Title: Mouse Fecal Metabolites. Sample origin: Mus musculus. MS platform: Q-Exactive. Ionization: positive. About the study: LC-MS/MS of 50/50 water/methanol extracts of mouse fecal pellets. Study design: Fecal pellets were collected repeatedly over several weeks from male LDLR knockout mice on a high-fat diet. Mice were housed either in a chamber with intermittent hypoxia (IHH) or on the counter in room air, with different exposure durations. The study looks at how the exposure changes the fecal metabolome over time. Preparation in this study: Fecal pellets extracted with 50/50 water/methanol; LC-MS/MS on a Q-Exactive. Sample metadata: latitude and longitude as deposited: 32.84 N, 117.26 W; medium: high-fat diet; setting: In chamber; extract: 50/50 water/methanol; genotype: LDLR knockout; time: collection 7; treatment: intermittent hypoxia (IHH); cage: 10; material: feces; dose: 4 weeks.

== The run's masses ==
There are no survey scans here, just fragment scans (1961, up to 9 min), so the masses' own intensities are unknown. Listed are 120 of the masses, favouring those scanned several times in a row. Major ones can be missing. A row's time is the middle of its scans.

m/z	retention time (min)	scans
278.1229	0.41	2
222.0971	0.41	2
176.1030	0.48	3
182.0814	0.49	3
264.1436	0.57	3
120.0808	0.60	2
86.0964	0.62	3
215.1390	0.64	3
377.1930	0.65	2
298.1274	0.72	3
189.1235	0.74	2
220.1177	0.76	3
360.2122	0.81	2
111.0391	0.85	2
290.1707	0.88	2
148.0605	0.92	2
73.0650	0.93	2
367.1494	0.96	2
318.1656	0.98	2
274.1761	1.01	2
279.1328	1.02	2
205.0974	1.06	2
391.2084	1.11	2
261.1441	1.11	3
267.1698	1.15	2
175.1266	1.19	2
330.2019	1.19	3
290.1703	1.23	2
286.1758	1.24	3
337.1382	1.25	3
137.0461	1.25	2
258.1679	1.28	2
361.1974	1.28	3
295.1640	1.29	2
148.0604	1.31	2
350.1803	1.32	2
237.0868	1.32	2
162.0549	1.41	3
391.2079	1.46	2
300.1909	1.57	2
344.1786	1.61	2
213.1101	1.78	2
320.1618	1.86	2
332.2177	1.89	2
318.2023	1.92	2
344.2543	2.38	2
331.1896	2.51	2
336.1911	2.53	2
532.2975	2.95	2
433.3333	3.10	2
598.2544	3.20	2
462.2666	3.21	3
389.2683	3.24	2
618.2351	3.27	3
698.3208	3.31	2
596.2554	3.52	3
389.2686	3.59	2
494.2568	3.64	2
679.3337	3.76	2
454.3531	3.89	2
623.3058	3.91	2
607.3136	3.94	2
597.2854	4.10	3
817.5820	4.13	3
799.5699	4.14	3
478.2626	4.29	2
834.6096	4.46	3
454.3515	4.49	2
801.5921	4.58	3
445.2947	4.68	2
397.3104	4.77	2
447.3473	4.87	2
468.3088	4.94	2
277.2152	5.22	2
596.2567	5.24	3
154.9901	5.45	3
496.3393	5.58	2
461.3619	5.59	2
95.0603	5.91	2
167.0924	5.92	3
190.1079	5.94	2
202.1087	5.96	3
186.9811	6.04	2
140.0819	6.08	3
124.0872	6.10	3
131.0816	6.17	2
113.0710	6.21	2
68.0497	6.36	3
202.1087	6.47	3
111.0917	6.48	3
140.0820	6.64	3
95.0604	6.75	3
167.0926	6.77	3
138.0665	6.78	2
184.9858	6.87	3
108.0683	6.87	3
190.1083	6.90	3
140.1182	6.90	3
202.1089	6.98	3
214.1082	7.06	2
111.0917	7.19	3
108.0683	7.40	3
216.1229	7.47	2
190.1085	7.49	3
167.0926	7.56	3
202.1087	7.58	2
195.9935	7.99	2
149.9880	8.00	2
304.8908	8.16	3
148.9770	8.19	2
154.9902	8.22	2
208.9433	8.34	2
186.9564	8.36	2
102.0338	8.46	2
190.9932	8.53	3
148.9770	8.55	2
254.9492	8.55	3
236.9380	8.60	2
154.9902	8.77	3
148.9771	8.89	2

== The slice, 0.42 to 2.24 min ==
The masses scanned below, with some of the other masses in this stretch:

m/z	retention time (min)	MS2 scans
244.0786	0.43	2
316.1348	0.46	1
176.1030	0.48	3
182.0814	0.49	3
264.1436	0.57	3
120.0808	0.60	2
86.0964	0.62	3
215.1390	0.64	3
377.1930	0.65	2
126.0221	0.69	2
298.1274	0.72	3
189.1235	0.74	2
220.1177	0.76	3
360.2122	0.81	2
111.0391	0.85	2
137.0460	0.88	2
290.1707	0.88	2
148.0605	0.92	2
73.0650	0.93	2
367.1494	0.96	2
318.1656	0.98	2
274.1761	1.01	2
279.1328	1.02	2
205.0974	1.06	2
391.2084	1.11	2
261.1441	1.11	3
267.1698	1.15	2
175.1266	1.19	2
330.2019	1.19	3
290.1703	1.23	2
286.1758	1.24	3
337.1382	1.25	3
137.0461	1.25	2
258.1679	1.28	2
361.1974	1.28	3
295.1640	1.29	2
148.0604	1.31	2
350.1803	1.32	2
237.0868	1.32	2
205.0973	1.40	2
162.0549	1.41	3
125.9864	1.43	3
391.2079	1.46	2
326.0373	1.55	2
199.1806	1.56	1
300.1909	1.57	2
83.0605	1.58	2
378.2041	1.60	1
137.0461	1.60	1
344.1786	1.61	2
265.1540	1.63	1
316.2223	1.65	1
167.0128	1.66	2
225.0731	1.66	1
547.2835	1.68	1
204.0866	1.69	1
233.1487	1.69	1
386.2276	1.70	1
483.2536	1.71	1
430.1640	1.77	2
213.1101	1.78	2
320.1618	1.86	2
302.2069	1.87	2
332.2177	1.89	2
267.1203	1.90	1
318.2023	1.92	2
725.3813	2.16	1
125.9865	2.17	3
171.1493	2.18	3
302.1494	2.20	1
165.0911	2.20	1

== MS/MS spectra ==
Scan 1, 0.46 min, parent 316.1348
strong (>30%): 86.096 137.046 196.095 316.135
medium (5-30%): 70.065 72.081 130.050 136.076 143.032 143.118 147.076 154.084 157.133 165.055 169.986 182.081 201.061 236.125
Best ion formula, uncertain: C12H23NNaO7+.
Peak formulas, by exact mass:
- 316.135 C12H23NNaO7+ precursor
- 236.125 C11H19NNaO3+ loss of CH4O4
- 196.095 C8H15NNaO3+
- 182.081 C9H12NO3+
- 165.055 C9H9O3+
- 154.084 C6H13NNaO2+
- 143.032 C4H8NaO4+
- 136.076 C8H10NO+
- 130.050 C5H8NO3+
- 86.096 C5H12N+
- 72.081 C4H10N+
- 70.065 C4H8N+

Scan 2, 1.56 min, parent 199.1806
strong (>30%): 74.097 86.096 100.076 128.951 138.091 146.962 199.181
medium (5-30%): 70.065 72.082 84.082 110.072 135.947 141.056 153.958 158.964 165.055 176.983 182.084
C11H23N2O+; most likely C11H22N2O as [M+H]+. No structure assigned.

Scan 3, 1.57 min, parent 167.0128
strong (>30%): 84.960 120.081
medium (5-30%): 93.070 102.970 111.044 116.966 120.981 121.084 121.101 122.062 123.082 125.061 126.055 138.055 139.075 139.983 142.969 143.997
Likely inorganic or metal-containing ion. This scan alone may not settle the call.

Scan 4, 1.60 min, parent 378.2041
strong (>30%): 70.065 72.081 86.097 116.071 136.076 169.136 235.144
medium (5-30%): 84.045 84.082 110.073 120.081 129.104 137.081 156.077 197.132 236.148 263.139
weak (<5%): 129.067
Tentatively Val-Tyr-Pro, CC(C)C(N)C(=O)NC(Cc1ccc(O)cc1)C(=O)N1CCCC1C(=O)O or a related isomer (C19H27N3O5, [M+H]+). Likely class: Carboxylic acids and derivatives.
Peak formulas, by exact mass:
- 263.139 C14H19N2O3+
- 235.144 C13H19N2O2+
- 197.132 C15H17+
- 156.077 C6H10N3O2+
- 136.076 C8H10NO+
- 120.081 C8H10N+
- 116.071 C5H10NO2+
- 86.097 C5H12N+
- 84.082 C5H10N+
- 84.045 C4H6NO+
- 72.081 C4H10N+
- 70.065 C4H8N+
Chance of each structure for C19H27N3O5 [M+H]+:
- 0.25 Val-Tyr-Pro, CC(C)C(N)C(=O)NC(Cc1ccc(O)cc1)C(=O)N1CCCC1C(=O)O
- 0.21 Tyr-Val-Pro, CC(C)C(NC(=O)C(N)Cc1ccc(O)cc1)C(=O)N1CCCC1C(=O)O
- 0.54 something else

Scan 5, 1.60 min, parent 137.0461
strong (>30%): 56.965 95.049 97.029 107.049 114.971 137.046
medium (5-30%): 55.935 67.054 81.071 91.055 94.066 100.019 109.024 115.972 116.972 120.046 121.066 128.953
Best ion formula, uncertain: C5H5N4O+. This scan alone may not settle the call. Much of the strong signal is not assigned to this ion.

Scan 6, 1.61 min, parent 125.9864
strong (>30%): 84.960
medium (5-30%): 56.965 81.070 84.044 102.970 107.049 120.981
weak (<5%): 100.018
Reads as calcium adduct ion (CaC3H4NO2+).

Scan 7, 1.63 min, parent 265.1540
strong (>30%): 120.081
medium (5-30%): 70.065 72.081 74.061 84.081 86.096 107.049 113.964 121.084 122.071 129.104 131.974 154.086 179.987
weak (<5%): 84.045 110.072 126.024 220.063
[M+H]+ of C14H20N2O3; probably Phenylalanylvaline, CC(C)C(NC(=O)C(N)Cc1ccccc1)C(=O)O or a near isomer. Likely class: Carboxylic acids and derivatives.
Peak formulas, by exact mass:
- 154.086 C8H12NO2+
- 120.081 C8H10N+
- 107.049 C7H7O+
- 86.096 C5H12N+
- 84.081 C5H10N+
- 84.045 C4H6NO+
- 74.061 C3H8NO+
- 72.081 C4H10N+
- 70.065 C4H8N+

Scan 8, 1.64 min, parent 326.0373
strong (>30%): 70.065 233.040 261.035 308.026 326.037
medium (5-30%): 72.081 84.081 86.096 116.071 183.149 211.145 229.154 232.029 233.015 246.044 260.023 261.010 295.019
[M+H]+ of C11H11N5O3S2; best candidate, uncertain: Urothion, CSc1c(C(O)CO)sc2nc3nc(N)[nH]c(=O)c3nc12.

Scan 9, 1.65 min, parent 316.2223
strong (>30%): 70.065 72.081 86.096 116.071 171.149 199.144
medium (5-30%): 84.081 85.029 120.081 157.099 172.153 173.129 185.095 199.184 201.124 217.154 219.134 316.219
Tentatively CC(C)C(N)C(=O)NC(C(=O)NC(C(=O)O)C(C)C)C(C)C or a related isomer (C15H29N3O4, [M+H]+). Likely class: Polypeptides.
Peak formulas, by exact mass:
- 219.134 C9H19N2O4+ loss of C6H11N
- 217.154 C10H21N2O3+ loss of C5H9NO
- 201.124 C9H17N2O3+
- 199.144 C10H19N2O2+
- 173.129 C8H17N2O2+
- 171.149 C9H19N2O+
- 120.081 C8H10N+
- 116.071 C5H10NO2+
- 86.096 C5H12N+
- 85.029 C4H5O2+
- 84.081 C5H10N+
- 72.081 C4H10N+
- 70.065 C4H8N+

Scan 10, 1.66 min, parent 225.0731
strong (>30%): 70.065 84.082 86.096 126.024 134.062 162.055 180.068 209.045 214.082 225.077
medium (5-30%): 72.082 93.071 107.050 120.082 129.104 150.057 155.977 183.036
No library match. No confident formula. By mass alone: 93.071 C7H9+, 70.065 C4H8N+.

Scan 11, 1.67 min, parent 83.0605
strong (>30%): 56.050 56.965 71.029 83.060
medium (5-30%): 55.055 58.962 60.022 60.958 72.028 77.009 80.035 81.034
Best ion formula, uncertain: C4H7N2+. This spectrum alone may not be enough to confirm it. Much of the strong signal is not assigned to this ion.

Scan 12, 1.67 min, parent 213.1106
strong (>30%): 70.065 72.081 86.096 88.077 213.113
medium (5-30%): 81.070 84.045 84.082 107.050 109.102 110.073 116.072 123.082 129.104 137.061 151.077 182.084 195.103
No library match. No confident formula. By mass alone: 88.077 C4H10NO+, 84.082 C5H10N+, 72.081 C4H10N+, 70.065 C4H8N+.

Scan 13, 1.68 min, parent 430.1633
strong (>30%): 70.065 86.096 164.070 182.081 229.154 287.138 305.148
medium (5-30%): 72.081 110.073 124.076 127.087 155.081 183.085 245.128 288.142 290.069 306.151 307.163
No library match. No confident formula. By mass alone: 86.096 C5H12N+, 72.081 C4H10N+, 70.065 C4H8N+.

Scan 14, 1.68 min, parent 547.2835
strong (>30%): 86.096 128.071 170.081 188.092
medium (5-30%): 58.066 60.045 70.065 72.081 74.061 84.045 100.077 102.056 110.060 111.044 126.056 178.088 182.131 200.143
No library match. No confident formula. By mass alone: 100.077 C5H10NO+, 86.096 C5H12N+, 84.045 C4H6NO+, 74.061 C3H8NO+, 72.081 C4H10N+, 70.065 C4H8N+, 60.045 C2H6NO+, 58.066 C3H8N+.

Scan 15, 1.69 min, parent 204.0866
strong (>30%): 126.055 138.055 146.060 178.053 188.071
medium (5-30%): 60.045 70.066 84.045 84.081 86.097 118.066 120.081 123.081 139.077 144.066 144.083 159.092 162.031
Best ion formula, uncertain: C8H14NO5+. Much of the strong signal is not assigned to this ion.

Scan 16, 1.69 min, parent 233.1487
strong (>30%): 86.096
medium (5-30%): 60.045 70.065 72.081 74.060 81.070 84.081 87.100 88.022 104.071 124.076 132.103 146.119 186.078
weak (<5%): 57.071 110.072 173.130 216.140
C10H21N2O4+; most likely C10H20N2O4 as [M+H]+. No structure assigned. Likely class: Carboxylic acids and derivatives. This scan alone may not settle the call.
Peak formulas, by exact mass:
- 124.076 C7H10NO+
- 104.071 C4H10NO2+
- 86.096 C5H12N+
- 84.081 C5H10N+
- 81.070 C6H9+
- 74.060 C3H8NO+
- 72.081 C4H10N+
- 70.065 C4H8N+
- 60.045 C2H6NO+
- 57.071 C4H9+

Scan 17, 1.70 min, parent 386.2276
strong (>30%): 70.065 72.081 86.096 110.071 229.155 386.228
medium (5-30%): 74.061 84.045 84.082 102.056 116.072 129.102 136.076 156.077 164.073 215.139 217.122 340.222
C18H32N3O6+; most likely C18H31N3O6 as [M+H]+. No structure assigned.
Peak formulas, by exact mass:
- 386.228 C18H32N3O6+ precursor
- 340.222 C17H30N3O4+ loss of CH2O2
- 229.155 C11H21N2O3+
- 215.139 C10H19N2O3+
- 156.077 C6H10N3O2+
- 136.076 C8H10NO+
- 129.102 C6H13N2O+
- 110.071 C5H8N3+
- 86.096 C5H12N+
- 84.082 C5H10N+
- 84.045 C4H6NO+
- 74.061 C3H8NO+
- 72.081 C4H10N+
- 70.065 C4H8N+

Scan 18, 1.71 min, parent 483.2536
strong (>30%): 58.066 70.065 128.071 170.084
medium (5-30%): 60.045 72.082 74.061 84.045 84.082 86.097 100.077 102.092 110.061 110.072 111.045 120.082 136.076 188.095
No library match. No confident formula. By mass alone: 136.076 C8H10NO+, 100.077 C5H10NO+, 86.097 C5H12N+, 84.082 C5H10N+, 84.045 C4H6NO+, 74.061 C3H8NO+, 72.082 C4H10N+, 70.065 C4H8N+, 60.045 C2H6NO+, 58.066 C3H8N+.

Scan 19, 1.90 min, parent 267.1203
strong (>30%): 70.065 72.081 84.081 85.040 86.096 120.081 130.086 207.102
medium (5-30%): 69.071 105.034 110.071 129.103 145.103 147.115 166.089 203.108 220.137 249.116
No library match. Tentative formulas, best first: C10H15N6O3+ 0.45. By mass alone: 129.103 C6H13N2O+, 120.081 C8H10N+, 86.096 C5H12N+, 85.040 C3H5N2O+, 84.081 C5H10N+, 72.081 C4H10N+, 70.065 C4H8N+, 69.071 C5H9+.

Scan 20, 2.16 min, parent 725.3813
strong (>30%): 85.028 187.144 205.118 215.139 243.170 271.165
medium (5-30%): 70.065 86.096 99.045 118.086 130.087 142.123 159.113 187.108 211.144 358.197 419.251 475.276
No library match. No confident formula. By mass alone: 142.123 C8H16NO+, 130.087 C6H12NO2+, 118.086 C5H12NO2+, 99.045 C5H7O2+, 86.096 C5H12N+, 85.028 C4H5O2+, 70.065 C4H8N+.

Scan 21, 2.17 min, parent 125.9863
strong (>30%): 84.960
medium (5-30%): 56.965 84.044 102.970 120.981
Reads as calcium adduct ion (CaC3H4NO2+).

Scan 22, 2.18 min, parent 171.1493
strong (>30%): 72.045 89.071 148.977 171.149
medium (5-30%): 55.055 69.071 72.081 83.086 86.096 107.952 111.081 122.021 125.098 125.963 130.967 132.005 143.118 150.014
[M+H]+ of C9H18N2O; best candidate, uncertain: 3-Cyclohexyl-1,1-dimethylurea, CN(C)C(=O)NC1CCCCC1.
Peak formulas, by exact mass:
- 171.149 C9H19N2O+ precursor
- 143.118 C7H15N2O+ loss of C2H4
- 111.081 C7H11O+ loss of C2H8N2
- 89.071 C3H9N2O+ loss of C6H10
- 86.096 C5H12N+ loss of C4H7NO
- 83.086 C6H11+ loss of C3H8N2O
- 72.081 C4H10N+ loss of C5H9NO
- 72.045 C3H6NO+ loss of C6H13N
- 69.071 C5H9+
- 55.055 C4H7+
Chance of each structure for C9H18N2O [M+H]+:
- 0.61 3-Cyclohexyl-1,1-dimethylurea, CN(C)C(=O)NC1CCCCC1
- 0.39 something else

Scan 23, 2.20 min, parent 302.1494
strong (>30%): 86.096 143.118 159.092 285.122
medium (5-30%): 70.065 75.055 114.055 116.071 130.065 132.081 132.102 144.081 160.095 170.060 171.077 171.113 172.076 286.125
[M+H]+ of C16H19N3O3; probably trp-pro, NC(Cc1c[nH]c2ccccc12)C(=O)N1CCCC1C(=O)O or a near isomer. Likely class: Carboxylic acids and derivatives.
Peak formulas, by exact mass:
- 285.122 C16H17N2O3+ loss of NH3
- 172.076 C11H10NO+
- 171.113 C8H15N2O2+
- 171.077 C7H11N2O3+
- 170.060 C11H8NO+
- 159.092 C10H11N2+
- 144.081 C10H10N+
- 143.118 C7H15N2O+
- 132.102 C6H14NO2+
- 132.081 C9H10N+
- 130.065 C9H8N+
- 116.071 C5H10NO2+
- 114.055 C5H8NO2+
- 86.096 C5H12N+
- 75.055 C2H7N2O+
- 70.065 C4H8N+

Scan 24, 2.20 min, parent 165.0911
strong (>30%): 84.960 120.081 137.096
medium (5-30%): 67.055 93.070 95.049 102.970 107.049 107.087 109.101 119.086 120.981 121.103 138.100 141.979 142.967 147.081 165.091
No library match. No confident formula. Losses from the precursor: CO to 137.096. By mass alone: 120.081 C8H10N+, 119.086 C9H11+, 109.101 C8H13+, 93.070 C7H9+, 67.055 C5H7+.

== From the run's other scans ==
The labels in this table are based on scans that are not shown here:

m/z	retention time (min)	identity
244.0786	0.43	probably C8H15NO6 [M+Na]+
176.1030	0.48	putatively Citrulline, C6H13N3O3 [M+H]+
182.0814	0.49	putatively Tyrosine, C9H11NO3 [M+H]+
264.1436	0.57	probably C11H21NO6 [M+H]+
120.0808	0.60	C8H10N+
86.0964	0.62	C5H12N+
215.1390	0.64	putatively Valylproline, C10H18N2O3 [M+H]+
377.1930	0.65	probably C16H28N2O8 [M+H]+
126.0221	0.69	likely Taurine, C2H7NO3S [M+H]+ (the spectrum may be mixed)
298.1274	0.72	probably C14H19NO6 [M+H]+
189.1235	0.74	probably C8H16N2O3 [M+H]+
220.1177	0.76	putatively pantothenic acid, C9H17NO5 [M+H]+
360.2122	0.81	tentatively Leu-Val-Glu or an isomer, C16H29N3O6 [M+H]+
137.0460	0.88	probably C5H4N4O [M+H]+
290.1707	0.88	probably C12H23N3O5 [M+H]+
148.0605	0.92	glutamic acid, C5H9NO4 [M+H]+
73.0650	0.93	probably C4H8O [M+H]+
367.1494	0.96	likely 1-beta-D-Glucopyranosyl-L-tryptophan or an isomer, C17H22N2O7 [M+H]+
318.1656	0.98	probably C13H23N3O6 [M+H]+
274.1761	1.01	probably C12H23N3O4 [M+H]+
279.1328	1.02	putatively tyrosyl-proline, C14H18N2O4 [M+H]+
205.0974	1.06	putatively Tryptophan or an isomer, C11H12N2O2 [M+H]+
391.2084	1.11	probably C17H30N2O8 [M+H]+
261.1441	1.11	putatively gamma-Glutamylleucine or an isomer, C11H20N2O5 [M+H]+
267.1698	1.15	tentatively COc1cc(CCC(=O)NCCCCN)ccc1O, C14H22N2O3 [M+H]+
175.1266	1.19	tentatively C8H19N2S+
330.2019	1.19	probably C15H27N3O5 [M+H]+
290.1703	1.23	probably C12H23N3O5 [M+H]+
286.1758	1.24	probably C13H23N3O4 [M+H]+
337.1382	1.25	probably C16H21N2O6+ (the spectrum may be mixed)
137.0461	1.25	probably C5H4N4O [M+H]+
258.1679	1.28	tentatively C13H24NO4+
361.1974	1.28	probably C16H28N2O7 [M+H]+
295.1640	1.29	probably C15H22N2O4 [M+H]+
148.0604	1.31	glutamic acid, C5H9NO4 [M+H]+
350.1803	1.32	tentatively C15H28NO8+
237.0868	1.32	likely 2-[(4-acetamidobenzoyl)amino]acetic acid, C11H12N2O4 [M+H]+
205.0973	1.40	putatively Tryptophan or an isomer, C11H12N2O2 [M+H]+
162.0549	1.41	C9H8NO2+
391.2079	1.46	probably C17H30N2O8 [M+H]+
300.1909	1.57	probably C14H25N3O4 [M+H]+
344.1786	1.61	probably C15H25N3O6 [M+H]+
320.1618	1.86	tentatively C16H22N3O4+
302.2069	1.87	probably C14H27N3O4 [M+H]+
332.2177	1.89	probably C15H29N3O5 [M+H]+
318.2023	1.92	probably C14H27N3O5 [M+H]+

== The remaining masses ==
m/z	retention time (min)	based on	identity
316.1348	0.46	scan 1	tentatively C12H23NNaO7+
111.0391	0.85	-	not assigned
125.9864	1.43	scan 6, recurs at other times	probably a calcium adduct ion (perhaps background, or a peak's tail)
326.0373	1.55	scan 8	tentatively Urothion, C11H11N5O3S2 [M+H]+
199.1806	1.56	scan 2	probably C11H22N2O [M+H]+
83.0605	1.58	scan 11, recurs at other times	tentatively C4H7N2+ (the spectrum may be mixed) (perhaps background, or a peak's tail)
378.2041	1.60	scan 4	tentatively Val-Tyr-Pro or an isomer, C19H27N3O5 [M+H]+
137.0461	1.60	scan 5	tentatively C5H5N4O+ (the spectrum may be mixed)
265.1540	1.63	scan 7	likely Phenylalanylvaline or an isomer, C14H20N2O3 [M+H]+
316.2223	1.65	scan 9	tentatively CC(C)C(N)C(=O)NC(C(=O)NC(C(=O)O)C(C)C)C(C)C or an isomer, C15H29N3O4 [M+H]+
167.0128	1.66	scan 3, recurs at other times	probably an inorganic or metal-containing ion (perhaps background, or a peak's tail)
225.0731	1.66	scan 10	not assigned
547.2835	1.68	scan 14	not assigned
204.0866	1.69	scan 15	tentatively C8H14NO5+ (the spectrum may be mixed)
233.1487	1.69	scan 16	probably C10H20N2O4 [M+H]+
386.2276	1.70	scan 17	probably C18H31N3O6 [M+H]+
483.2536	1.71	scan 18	not assigned
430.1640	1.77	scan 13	not assigned
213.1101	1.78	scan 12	not assigned
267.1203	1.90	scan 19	not assigned
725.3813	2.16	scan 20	not assigned
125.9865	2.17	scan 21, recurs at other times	probably a calcium adduct ion (perhaps background, or a peak's tail)
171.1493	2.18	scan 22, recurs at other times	tentatively 3-Cyclohexyl-1,1-dimethylurea, C9H18N2O [M+H]+ (perhaps background, or a peak's tail)
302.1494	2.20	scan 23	likely trp-pro or an isomer, C16H19N3O3 [M+H]+
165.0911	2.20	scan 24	not assigned